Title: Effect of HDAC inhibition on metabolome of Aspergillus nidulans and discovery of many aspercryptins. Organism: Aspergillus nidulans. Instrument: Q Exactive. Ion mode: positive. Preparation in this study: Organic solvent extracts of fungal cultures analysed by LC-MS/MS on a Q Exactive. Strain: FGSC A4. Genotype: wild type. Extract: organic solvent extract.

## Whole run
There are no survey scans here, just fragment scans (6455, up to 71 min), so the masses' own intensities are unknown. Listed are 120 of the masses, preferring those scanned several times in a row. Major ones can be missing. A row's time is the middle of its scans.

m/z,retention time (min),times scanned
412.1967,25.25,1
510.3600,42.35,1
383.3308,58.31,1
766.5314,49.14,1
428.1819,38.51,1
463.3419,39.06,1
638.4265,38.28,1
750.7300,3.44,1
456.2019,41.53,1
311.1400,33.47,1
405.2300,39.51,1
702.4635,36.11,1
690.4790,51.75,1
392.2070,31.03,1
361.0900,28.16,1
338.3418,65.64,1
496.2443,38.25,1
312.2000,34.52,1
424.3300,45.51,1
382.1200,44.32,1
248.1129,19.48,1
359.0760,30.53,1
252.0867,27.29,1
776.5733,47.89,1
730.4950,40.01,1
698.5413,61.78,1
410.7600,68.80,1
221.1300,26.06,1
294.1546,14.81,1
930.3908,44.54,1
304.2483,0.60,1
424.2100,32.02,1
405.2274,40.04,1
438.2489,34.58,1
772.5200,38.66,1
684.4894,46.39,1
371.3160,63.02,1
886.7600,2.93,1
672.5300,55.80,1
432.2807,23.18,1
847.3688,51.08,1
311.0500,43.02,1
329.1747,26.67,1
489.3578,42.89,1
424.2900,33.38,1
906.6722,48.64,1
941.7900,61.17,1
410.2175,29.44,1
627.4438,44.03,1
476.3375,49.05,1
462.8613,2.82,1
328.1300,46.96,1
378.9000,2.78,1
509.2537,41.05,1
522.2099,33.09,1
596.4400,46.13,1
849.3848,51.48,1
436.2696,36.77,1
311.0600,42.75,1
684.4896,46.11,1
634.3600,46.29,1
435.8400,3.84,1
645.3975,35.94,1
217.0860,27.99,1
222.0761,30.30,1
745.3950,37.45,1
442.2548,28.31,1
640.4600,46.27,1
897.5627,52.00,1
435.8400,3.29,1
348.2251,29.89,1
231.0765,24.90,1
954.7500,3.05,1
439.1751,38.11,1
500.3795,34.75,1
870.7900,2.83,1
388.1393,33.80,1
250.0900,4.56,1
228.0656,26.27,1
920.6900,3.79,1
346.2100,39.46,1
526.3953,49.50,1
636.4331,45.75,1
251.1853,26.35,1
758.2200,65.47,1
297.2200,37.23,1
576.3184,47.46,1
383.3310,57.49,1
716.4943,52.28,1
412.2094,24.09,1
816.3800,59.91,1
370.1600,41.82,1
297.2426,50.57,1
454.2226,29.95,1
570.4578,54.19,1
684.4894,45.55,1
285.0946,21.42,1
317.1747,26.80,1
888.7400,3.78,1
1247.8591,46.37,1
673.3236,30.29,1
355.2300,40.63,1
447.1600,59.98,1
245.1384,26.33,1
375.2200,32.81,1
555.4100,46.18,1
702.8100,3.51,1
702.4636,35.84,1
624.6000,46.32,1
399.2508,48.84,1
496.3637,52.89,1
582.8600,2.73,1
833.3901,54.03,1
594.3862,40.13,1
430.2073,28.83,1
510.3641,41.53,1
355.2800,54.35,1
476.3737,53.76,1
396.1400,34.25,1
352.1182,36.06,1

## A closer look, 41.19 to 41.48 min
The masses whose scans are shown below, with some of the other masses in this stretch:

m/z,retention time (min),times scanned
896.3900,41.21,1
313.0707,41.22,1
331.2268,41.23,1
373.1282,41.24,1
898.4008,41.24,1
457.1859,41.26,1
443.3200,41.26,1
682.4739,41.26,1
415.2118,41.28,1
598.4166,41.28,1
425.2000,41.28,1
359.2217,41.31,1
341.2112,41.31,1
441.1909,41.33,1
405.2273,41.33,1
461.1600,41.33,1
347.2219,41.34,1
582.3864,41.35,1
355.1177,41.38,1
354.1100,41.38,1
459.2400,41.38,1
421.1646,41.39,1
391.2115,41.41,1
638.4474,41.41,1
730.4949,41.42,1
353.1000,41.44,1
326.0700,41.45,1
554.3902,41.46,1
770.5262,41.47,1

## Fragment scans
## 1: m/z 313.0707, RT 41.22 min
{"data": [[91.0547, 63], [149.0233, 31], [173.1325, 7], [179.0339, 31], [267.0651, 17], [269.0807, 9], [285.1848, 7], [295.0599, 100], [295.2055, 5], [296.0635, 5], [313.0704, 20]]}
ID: The ion is C17H13O6+. (p = 1.00).
Peak formulas, by exact mass: m/z 313.0704 precursor | m/z 295.0599 C17H11O5+ (loss of H2O) | m/z 269.0807 C16H13O4+ (loss of CO2) | m/z 267.0651 C16H11O4+ (loss of CH2O2) | m/z 179.0339 C9H7O4+ | m/z 149.0233 C8H5O3+ | m/z 91.0547 C7H7+

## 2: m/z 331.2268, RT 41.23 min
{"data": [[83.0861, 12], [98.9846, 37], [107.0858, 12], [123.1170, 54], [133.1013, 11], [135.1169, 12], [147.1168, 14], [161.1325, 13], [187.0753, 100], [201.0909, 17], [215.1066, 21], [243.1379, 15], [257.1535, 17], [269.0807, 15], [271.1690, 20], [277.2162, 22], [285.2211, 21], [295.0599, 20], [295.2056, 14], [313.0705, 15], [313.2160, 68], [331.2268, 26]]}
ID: The ion is C21H31O3+. (p = 1.00).
Peak formulas, by exact mass: m/z 331.2268 precursor | m/z 313.2160 C21H29O2+ (loss of H2O) | m/z 295.2056 C21H27O+ (loss of 2 H2O) | m/z 285.2211 C20H29O+ (loss of CH2O2) | m/z 277.2162 C18H29O2+ (loss of C3H2O) | m/z 271.1690 C18H23O2+ (loss of C3H8O) | m/z 257.1535 C17H21O2+ (loss of C4H10O) | m/z 243.1379 C16H19O2+ (loss of C5H12O) | m/z 215.1066 C14H15O2+ | m/z 201.0909 C13H13O2+ | m/z 187.0753 C12H11O2+ | m/z 161.1325 C12H17+ | m/z 147.1168 C11H15+ | m/z 135.1169 C10H15+ | m/z 133.1013 C10H13+ | m/z 123.1170 C9H15+ | m/z 107.0858 C8H11+ | m/z 83.0861 C6H11+

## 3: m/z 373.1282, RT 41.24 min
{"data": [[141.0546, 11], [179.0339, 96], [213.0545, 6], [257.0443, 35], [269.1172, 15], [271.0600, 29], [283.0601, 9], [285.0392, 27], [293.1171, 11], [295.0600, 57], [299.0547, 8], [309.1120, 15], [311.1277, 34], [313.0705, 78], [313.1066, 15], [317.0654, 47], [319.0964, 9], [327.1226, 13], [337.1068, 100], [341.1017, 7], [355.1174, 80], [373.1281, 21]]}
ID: The ion is C20H21O7+. (p = 0.99).
Peak formulas, by exact mass: m/z 373.1281 precursor | m/z 355.1174 C20H19O6+ (loss of H2O) | m/z 341.1017 C19H17O6+ (loss of CH4O) | m/z 337.1068 C20H17O5+ (loss of 2 H2O) | m/z 327.1226 C19H19O5+ (loss of CH2O2) | m/z 319.0964 C20H15O4+ (loss of 3 H2O) | m/z 317.0654 C16H13O7+ (loss of C4H8) | m/z 313.1066 C18H17O5+ (loss of C2H4O2) | m/z 313.0705 C17H13O6+ (loss of C3H8O) | m/z 311.1277 C19H19O4+ (loss of CH2O3) | m/z 309.1120 C19H17O4+ (loss of CH2O2 + H2O) | m/z 299.0547 C16H11O6+ (loss of C4H10O) | m/z 295.0600 C17H11O5+ | m/z 293.1171 C19H17O3+ (loss of CH4O4) | m/z 285.0392 C15H9O6+ (loss of C5H12O) | m/z 283.0601 C16H11O5+ (loss of C4H10O2) | m/z 271.0600 C15H11O5+ | m/z 269.1172 C17H17O3+ | m/z 257.0443 C14H9O5+ | m/z 213.0545 C13H9O3+ | m/z 179.0339 C9H7O4+ | m/z 141.0546 C7H9O3+

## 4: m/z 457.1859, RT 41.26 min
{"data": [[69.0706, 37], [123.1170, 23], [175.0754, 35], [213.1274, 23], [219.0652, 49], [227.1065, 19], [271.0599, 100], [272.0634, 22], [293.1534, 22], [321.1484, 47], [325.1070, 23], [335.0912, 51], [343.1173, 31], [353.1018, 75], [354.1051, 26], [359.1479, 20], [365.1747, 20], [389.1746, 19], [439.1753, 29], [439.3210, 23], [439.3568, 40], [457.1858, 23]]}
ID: The ion is C25H29O8+. (p = 0.97).
Peak formulas, by exact mass: m/z 457.1858 precursor | m/z 439.1753 C25H27O7+ (loss of H2O) | m/z 365.1747 C23H25O4+ (loss of C2H4O4) | m/z 353.1018 C20H17O6+ | m/z 343.1173 C19H19O6+ | m/z 325.1070 C19H17O5+ | m/z 321.1484 C21H21O3+ | m/z 293.1534 C20H21O2+ | m/z 271.0599 C15H11O5+ | m/z 227.1065 C15H15O2+ | m/z 219.0652 C12H11O4+ | m/z 213.1274 C15H17O+ | m/z 175.0754 C11H11O2+ | m/z 123.1170 C9H15+ | m/z 69.0706 C5H9+

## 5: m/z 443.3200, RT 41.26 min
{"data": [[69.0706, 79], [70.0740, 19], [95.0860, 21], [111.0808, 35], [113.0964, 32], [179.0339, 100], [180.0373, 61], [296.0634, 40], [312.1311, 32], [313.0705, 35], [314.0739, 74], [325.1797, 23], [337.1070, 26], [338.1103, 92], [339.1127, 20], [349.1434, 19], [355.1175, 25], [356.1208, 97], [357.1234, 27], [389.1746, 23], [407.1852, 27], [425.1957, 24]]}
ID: By mass alone: 113.0964 C7H13O+, 111.0808 C7H11O+, 95.0860 C7H11+, 69.0706 C5H9+. Formula: undetermined. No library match.

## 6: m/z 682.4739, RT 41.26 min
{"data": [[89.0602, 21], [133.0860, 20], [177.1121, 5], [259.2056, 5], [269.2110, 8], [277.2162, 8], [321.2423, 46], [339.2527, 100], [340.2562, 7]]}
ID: C34H68NO12+; most likely C34H64O12 as [M+NH4]+. No structure assigned. (p = 0.90).
Peak formulas, by exact mass: m/z 339.2527 C20H35O4+ | m/z 321.2423 C20H33O3+ | m/z 277.2162 C18H29O2+ | m/z 269.2110 C16H29O3+ | m/z 259.2056 C18H27O+ | m/z 177.1121 C8H17O4+ | m/z 133.0860 C6H13O3+ | m/z 89.0602 C4H9O2+

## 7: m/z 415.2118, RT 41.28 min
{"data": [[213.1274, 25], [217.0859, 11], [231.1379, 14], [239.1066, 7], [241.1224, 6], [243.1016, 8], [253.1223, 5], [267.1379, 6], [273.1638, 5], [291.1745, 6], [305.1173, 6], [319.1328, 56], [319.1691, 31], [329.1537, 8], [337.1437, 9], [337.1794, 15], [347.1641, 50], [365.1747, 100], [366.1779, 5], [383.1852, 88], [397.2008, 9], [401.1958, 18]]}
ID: The ion is C24H31O6+. (p = 1.00).
Peak formulas, by exact mass: m/z 401.1958 C23H29O6+ (loss of CH2) | m/z 397.2008 C24H29O5+ (loss of H2O) | m/z 383.1852 C23H27O5+ (loss of CH4O) | m/z 365.1747 C23H25O4+ | m/z 347.1641 C23H23O3+ | m/z 337.1794 C22H25O3+ (loss of C2H6O3) | m/z 337.1437 C21H21O4+ | m/z 329.1537 C23H21O2+ | m/z 319.1691 C22H23O2+ | m/z 319.1328 C21H19O3+ | m/z 291.1745 C21H23O+ | m/z 273.1638 C21H21+ | m/z 267.1379 C18H19O2+ | m/z 253.1223 C17H17O2+ | m/z 243.1016 C15H15O3+ | m/z 241.1224 C16H17O2+ | m/z 239.1066 C16H15O2+ | m/z 231.1379 C15H19O2+ | m/z 217.0859 C13H13O3+ | m/z 213.1274 C15H17O+

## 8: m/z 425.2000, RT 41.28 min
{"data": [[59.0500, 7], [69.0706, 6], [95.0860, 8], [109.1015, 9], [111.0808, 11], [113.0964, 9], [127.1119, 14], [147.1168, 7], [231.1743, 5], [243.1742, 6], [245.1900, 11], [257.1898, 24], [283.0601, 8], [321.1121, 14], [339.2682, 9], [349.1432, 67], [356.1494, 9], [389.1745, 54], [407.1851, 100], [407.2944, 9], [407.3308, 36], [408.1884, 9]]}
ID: By mass alone: 147.1168 C11H15+, 113.0964 C7H13O+, 111.0808 C7H11O+, 109.1015 C8H13+, 95.0860 C7H11+, 69.0706 C5H9+, 59.0500 C3H7O+. Formula: undetermined. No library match.

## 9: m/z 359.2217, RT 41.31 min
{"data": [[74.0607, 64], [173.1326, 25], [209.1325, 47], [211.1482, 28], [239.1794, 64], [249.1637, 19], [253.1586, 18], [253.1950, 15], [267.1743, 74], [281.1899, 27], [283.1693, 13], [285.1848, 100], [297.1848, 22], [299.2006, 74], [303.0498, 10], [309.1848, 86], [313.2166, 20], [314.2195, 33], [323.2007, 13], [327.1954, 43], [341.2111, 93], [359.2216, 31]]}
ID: The ion is C22H31O4+. (p = 1.00).
Peak formulas, by exact mass: m/z 359.2216 precursor | m/z 341.2111 C22H29O3+ (loss of H2O) | m/z 327.1954 C21H27O3+ (loss of CH4O) | m/z 323.2007 C22H27O2+ (loss of 2 H2O) | m/z 313.2166 C21H29O2+ (loss of CH2O2) | m/z 309.1848 C21H25O2+ | m/z 299.2006 C20H27O2+ (loss of C2H4O2) | m/z 297.1848 C20H25O2+ (loss of C2H6O2) | m/z 285.1848 C19H25O2+ (loss of C3H6O2) | m/z 283.1693 C19H23O2+ (loss of C3H8O2) | m/z 281.1899 C20H25O+ (loss of C2H6O3) | m/z 267.1743 C19H23O+ (loss of C3H8O3) | m/z 253.1950 C19H25+ | m/z 253.1586 C18H21O+ | m/z 249.1637 C19H21+ | m/z 239.1794 C18H23+ | m/z 211.1482 C16H19+ | m/z 209.1325 C16H17+ | m/z 173.1326 C13H17+

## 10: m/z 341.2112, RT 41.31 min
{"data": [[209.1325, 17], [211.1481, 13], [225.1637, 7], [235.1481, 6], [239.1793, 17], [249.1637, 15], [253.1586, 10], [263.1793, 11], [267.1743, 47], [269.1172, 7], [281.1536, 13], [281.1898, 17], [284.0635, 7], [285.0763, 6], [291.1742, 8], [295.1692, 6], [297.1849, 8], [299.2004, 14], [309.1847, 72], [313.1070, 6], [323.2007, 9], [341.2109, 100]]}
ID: The ion is C22H29O3+. (p = 1.00).
Peak formulas, by exact mass: m/z 341.2109 precursor | m/z 323.2007 C22H27O2+ (loss of H2O) | m/z 309.1847 C21H25O2+ (loss of CH4O) | m/z 299.2004 C20H27O2+ (loss of C2H2O) | m/z 297.1849 C20H25O2+ (loss of C2H4O) | m/z 295.1692 C20H23O2+ (loss of C2H6O) | m/z 291.1742 C21H23O+ | m/z 281.1898 C20H25O+ (loss of C2H4O2) | m/z 281.1536 C19H21O2+ (loss of C3H8O) | m/z 269.1172 C17H17O3+ (loss of C5H12) | m/z 267.1743 C19H23O+ (loss of C3H6O2) | m/z 263.1793 C20H23+ (loss of C2H6O3) | m/z 253.1586 C18H21O+ (loss of C4H8O2) | m/z 249.1637 C19H21+ (loss of C3H8O3) | m/z 239.1793 C18H23+ | m/z 235.1481 C18H19+ | m/z 225.1637 C17H21+ | m/z 211.1481 C16H19+ | m/z 209.1325 C16H17+

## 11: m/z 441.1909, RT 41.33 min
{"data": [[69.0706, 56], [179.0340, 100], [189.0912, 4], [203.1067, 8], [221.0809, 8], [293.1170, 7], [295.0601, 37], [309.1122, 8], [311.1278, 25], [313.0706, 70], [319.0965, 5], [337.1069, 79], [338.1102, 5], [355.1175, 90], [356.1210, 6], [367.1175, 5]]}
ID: The ion is C25H29O7+. May be an in-source fragment. (p = 0.99).
Peak formulas, by exact mass: m/z 367.1175 C21H19O6+ (loss of C4H10O) | m/z 355.1175 C20H19O6+ (loss of C5H10O) | m/z 337.1069 C20H17O5+ | m/z 313.0706 C17H13O6+ | m/z 311.1278 C19H19O4+ | m/z 309.1122 C19H17O4+ | m/z 295.0601 C17H11O5+ | m/z 293.1170 C19H17O3+ | m/z 221.0809 C12H13O4+ | m/z 203.1067 C13H15O2+ | m/z 189.0912 C12H13O2+ | m/z 179.0340 C9H7O4+ | m/z 69.0706 C5H9+

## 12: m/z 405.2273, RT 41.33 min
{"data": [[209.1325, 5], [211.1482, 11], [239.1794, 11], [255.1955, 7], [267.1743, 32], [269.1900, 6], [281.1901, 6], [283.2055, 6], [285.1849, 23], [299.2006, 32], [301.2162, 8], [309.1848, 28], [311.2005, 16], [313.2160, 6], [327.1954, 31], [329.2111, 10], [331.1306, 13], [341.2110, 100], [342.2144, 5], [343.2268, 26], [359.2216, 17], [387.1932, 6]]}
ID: C23H33O6+; most likely C23H32O6 as [M+H]+. No structure assigned. (p = 0.94).
Peak formulas, by exact mass: m/z 359.2216 C22H31O4+ (loss of CH2O2) | m/z 343.2268 C22H31O3+ (loss of CH2O3) | m/z 341.2110 C22H29O3+ (loss of CH2O2 + H2O) | m/z 329.2111 C21H29O3+ (loss of C2H4O3) | m/z 327.1954 C21H27O3+ (loss of C2H6O3) | m/z 313.2160 C21H29O2+ (loss of C2H4O4) | m/z 311.2005 C21H27O2+ (loss of C2H6O4) | m/z 309.1848 C21H25O2+ | m/z 301.2162 C20H29O2+ | m/z 299.2006 C20H27O2+ | m/z 285.1849 C19H25O2+ | m/z 283.2055 C20H27O+ | m/z 281.1901 C20H25O+ | m/z 269.1900 C19H25O+ | m/z 267.1743 C19H23O+ | m/z 255.1955 C15H27O3+ | m/z 239.1794 C18H23+ | m/z 211.1482 C16H19+ | m/z 209.1325 C16H17+

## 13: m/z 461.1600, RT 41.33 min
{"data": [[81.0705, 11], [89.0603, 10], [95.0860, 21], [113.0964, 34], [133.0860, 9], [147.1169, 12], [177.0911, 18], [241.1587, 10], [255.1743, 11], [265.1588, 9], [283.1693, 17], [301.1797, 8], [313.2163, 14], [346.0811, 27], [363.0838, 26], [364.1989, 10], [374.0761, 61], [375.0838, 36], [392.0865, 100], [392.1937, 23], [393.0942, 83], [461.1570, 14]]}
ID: By mass alone: 147.1169 C11H15+, 113.0964 C7H13O+, 95.0860 C7H11+, 89.0603 C4H9O2+, 81.0705 C6H9+. Formula: undetermined. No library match.

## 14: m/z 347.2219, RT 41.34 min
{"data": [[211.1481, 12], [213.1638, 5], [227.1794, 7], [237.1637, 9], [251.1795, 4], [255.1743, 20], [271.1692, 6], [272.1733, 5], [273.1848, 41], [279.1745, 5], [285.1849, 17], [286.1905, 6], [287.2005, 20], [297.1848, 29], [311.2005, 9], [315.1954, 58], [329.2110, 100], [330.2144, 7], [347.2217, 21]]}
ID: C21H31O4+; most likely C21H30O4 as [M+H]+. No structure assigned. (p = 0.89).
Peak formulas, by exact mass: m/z 347.2217 precursor | m/z 329.2110 C21H29O3+ (loss of H2O) | m/z 315.1954 C20H27O3+ (loss of CH4O) | m/z 311.2005 C21H27O2+ (loss of 2 H2O) | m/z 297.1848 C20H25O2+ | m/z 287.2005 C19H27O2+ (loss of C2H4O2) | m/z 285.1849 C19H25O2+ (loss of C2H6O2) | m/z 279.1745 C20H23O+ | m/z 273.1848 C18H25O2+ (loss of C3H6O2) | m/z 271.1692 C18H23O2+ (loss of C3H8O2) | m/z 255.1743 C18H23O+ (loss of C3H8O3) | m/z 251.1795 C19H23+ | m/z 237.1637 C18H21+ | m/z 227.1794 C17H23+ | m/z 213.1638 C16H21+ | m/z 211.1481 C16H19+

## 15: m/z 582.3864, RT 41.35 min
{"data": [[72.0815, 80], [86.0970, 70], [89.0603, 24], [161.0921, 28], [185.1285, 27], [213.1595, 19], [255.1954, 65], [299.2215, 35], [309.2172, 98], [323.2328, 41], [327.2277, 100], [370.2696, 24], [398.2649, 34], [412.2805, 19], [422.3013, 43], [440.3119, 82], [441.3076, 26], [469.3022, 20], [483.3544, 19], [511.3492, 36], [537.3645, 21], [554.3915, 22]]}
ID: C29H52N5O7+; most likely C29H51N5O7 as [M+H]+. No structure assigned. (p = 0.98).
Peak formulas, by exact mass: m/z 554.3915 C28H52N5O6+ (loss of CO) | m/z 537.3645 C28H49N4O6+ (loss of CH3NO) | m/z 511.3492 C26H47N4O6+ (loss of C3H5NO) | m/z 483.3544 C25H47N4O5+ (loss of C4H5NO2) | m/z 469.3022 C23H41N4O6+ | m/z 441.3076 C22H41N4O5+ | m/z 440.3119 C23H42N3O5+ | m/z 422.3013 C23H40N3O4+ | m/z 412.2805 C21H38N3O5+ | m/z 398.2649 C20H36N3O5+ | m/z 370.2696 C19H36N3O4+ | m/z 327.2277 C17H31N2O4+ | m/z 323.2328 C18H31N2O3+ | m/z 309.2172 C17H29N2O3+ | m/z 299.2215 C17H31O4+ | m/z 255.1954 C15H27O3+ | m/z 213.1595 C11H21N2O2+ | m/z 185.1285 C9H17N2O2+ | m/z 161.0921 C6H13N2O3+ | m/z 86.0970 C5H12N+ | m/z 72.0815 C4H10N+

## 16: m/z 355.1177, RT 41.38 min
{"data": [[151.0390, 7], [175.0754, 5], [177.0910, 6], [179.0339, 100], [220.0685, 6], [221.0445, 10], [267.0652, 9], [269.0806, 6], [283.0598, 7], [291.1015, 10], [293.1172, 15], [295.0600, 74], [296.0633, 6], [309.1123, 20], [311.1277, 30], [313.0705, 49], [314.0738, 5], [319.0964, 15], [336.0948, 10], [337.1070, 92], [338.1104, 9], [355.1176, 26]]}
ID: The ion is C20H19O6+. (p = 1.00).
Peak formulas, by exact mass: m/z 355.1176 precursor | m/z 337.1070 C20H17O5+ (loss of H2O) | m/z 319.0964 C20H15O4+ (loss of 2 H2O) | m/z 313.0705 C17H13O6+ (loss of C3H6) | m/z 311.1277 C19H19O4+ (loss of CO2) | m/z 309.1123 C19H17O4+ (loss of CH2O2) | m/z 295.0600 C17H11O5+ (loss of C3H8O) | m/z 293.1172 C19H17O3+ (loss of CH2O3) | m/z 291.1015 C19H15O3+ (loss of CH2O2 + H2O) | m/z 283.0598 C16H11O5+ (loss of C4H8O) | m/z 269.0806 C16H13O4+ (loss of C4H6O2) | m/z 267.0652 C16H11O4+ (loss of C4H8O2) | m/z 221.0445 C11H9O5+ | m/z 179.0339 C9H7O4+ | m/z 177.0910 C11H13O2+ | m/z 175.0754 C11H11O2+ | m/z 151.0390 C8H7O3+

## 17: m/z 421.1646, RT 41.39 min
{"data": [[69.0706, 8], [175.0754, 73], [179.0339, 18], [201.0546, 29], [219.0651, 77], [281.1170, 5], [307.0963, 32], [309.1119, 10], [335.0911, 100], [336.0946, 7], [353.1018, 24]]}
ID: The ion is C25H25O6+. (p = 0.99).
Peak formulas, by exact mass: m/z 353.1018 C20H17O6+ (loss of C5H8) | m/z 335.0911 C20H15O5+ (loss of C5H10O) | m/z 309.1119 C19H17O4+ | m/z 307.0963 C19H15O4+ | m/z 281.1170 C18H17O3+ | m/z 219.0651 C12H11O4+ | m/z 201.0546 C12H9O3+ | m/z 179.0339 C9H7O4+ | m/z 175.0754 C11H11O2+ | m/z 69.0706 C5H9+

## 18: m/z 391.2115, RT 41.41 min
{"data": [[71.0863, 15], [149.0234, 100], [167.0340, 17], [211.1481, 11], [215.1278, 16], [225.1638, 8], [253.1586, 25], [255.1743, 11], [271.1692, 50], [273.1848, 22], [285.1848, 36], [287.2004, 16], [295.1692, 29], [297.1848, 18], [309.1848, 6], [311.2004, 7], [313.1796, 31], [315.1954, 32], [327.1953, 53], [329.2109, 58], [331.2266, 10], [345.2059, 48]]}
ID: The ion is C22H31O6+. (p = 1.00).
Peak formulas, by exact mass: m/z 345.2059 C21H29O4+ (loss of CH2O2) | m/z 329.2109 C21H29O3+ (loss of CH2O3) | m/z 327.1953 C21H27O3+ (loss of CH2O2 + H2O) | m/z 315.1954 C20H27O3+ (loss of C2H4O3) | m/z 313.1796 C20H25O3+ (loss of C2H6O3) | m/z 311.2004 C21H27O2+ (loss of CH4O4) | m/z 309.1848 C21H25O2+ | m/z 297.1848 C20H25O2+ (loss of C2H6O4) | m/z 295.1692 C20H23O2+ | m/z 287.2004 C19H27O2+ | m/z 285.1848 C19H25O2+ | m/z 273.1848 C18H25O2+ | m/z 271.1692 C18H23O2+ | m/z 255.1743 C18H23O+ | m/z 253.1586 C18H21O+ | m/z 225.1638 C17H21+ | m/z 215.1278 C11H19O4+ | m/z 211.1481 C16H19+ | m/z 167.0340 C8H7O4+ | m/z 149.0234 C8H5O3+ | m/z 71.0863 C5H11+

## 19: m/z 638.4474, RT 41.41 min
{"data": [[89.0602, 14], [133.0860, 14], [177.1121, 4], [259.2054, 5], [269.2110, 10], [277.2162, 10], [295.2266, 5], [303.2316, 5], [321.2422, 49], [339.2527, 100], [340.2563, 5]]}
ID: C32H64NO11+; most likely C32H60O11 as [M+NH4]+. No structure assigned. (p = 0.93).
Peak formulas, by exact mass: m/z 339.2527 C20H35O4+ | m/z 321.2422 C20H33O3+ | m/z 303.2316 C20H31O2+ | m/z 295.2266 C18H31O3+ | m/z 277.2162 C18H29O2+ | m/z 269.2110 C16H29O3+ | m/z 259.2054 C18H27O+ | m/z 177.1121 C8H17O4+ | m/z 133.0860 C6H13O3+ | m/z 89.0602 C4H9O2+

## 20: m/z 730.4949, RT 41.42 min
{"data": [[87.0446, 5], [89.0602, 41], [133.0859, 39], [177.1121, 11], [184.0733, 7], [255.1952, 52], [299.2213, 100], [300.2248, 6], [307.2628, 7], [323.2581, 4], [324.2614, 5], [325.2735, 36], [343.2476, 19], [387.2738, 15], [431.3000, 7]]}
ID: C35H72NO14+; most likely C35H68O14 as [M+NH4]+. No structure assigned. (p = 0.79).
Peak formulas, by exact mass: m/z 387.2738 C21H39O6+ | m/z 343.2476 C19H35O5+ | m/z 325.2735 C20H37O3+ | m/z 323.2581 C20H35O3+ | m/z 307.2628 C20H35O2+ | m/z 299.2213 C17H31O4+ | m/z 255.1952 C15H27O3+ | m/z 177.1121 C8H17O4+ | m/z 133.0859 C6H13O3+ | m/z 89.0602 C4H9O2+ | m/z 87.0446 C4H7O2+

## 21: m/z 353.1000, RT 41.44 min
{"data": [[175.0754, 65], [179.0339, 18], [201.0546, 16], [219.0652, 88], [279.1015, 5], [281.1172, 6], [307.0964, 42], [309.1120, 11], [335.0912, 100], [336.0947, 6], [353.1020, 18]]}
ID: Mass differences fit H2O to 335.0912, CO2 to 309.1120, CH2O2 to 307.0964. Ranked ion formulas (unconfirmed): C18H18NaO6+ 0.59. If right, neutral C18H18O6, [M+Na]+. Assuming C18H18NaO6+: assigned product ions: 335.0912 C18H16NaO5+, 309.1120 C17H18NaO4+, 307.0964 C17H16NaO4+, 279.1015 C18H15O3+, 219.0652 C12H11O4+, 201.0546 C12H9O3+, 179.0339 C9H7O4+, 175.0754 C11H11O2+. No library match.

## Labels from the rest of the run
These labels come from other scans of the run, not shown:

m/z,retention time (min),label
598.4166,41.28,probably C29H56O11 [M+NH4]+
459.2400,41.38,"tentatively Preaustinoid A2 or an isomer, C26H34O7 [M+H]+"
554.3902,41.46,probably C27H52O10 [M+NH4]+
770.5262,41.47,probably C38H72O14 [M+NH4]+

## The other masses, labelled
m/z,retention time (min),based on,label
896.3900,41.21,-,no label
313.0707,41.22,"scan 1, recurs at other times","C17H13O6+ (perhaps background, or a peak's tail)"
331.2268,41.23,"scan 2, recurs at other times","C21H31O3+ (perhaps background, or a peak's tail)"
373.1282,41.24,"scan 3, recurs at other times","C20H21O7+ (perhaps background, or a peak's tail)"
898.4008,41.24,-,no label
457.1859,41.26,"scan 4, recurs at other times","C25H29O8+ (perhaps background, or a peak's tail)"
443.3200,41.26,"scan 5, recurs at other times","no label (perhaps background, or a peak's tail)"
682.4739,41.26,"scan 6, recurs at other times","probably C34H64O12 [M+NH4]+ (perhaps background, or a peak's tail)"
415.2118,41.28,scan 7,C24H31O6+
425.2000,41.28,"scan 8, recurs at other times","no label (perhaps background, or a peak's tail)"
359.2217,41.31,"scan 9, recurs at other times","C22H31O4+ (perhaps background, or a peak's tail)"
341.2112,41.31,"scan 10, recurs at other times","C22H29O3+ (perhaps background, or a peak's tail)"
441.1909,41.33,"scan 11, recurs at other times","C25H29O7+ (perhaps background, or a peak's tail)"
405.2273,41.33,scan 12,probably C23H32O6 [M+H]+
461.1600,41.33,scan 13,no label
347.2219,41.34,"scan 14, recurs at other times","probably C21H30O4 [M+H]+ (perhaps background, or a peak's tail)"
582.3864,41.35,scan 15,probably C29H51N5O7 [M+H]+
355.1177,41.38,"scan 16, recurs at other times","C20H19O6+ (perhaps background, or a peak's tail)"
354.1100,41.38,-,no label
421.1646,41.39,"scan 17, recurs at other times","C25H25O6+ (perhaps background, or a peak's tail)"
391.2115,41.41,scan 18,C22H31O6+
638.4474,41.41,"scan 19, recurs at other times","probably C32H60O11 [M+NH4]+ (perhaps background, or a peak's tail)"
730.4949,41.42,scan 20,probably C35H68O14 [M+NH4]+
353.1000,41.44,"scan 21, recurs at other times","no label (perhaps background, or a peak's tail)"
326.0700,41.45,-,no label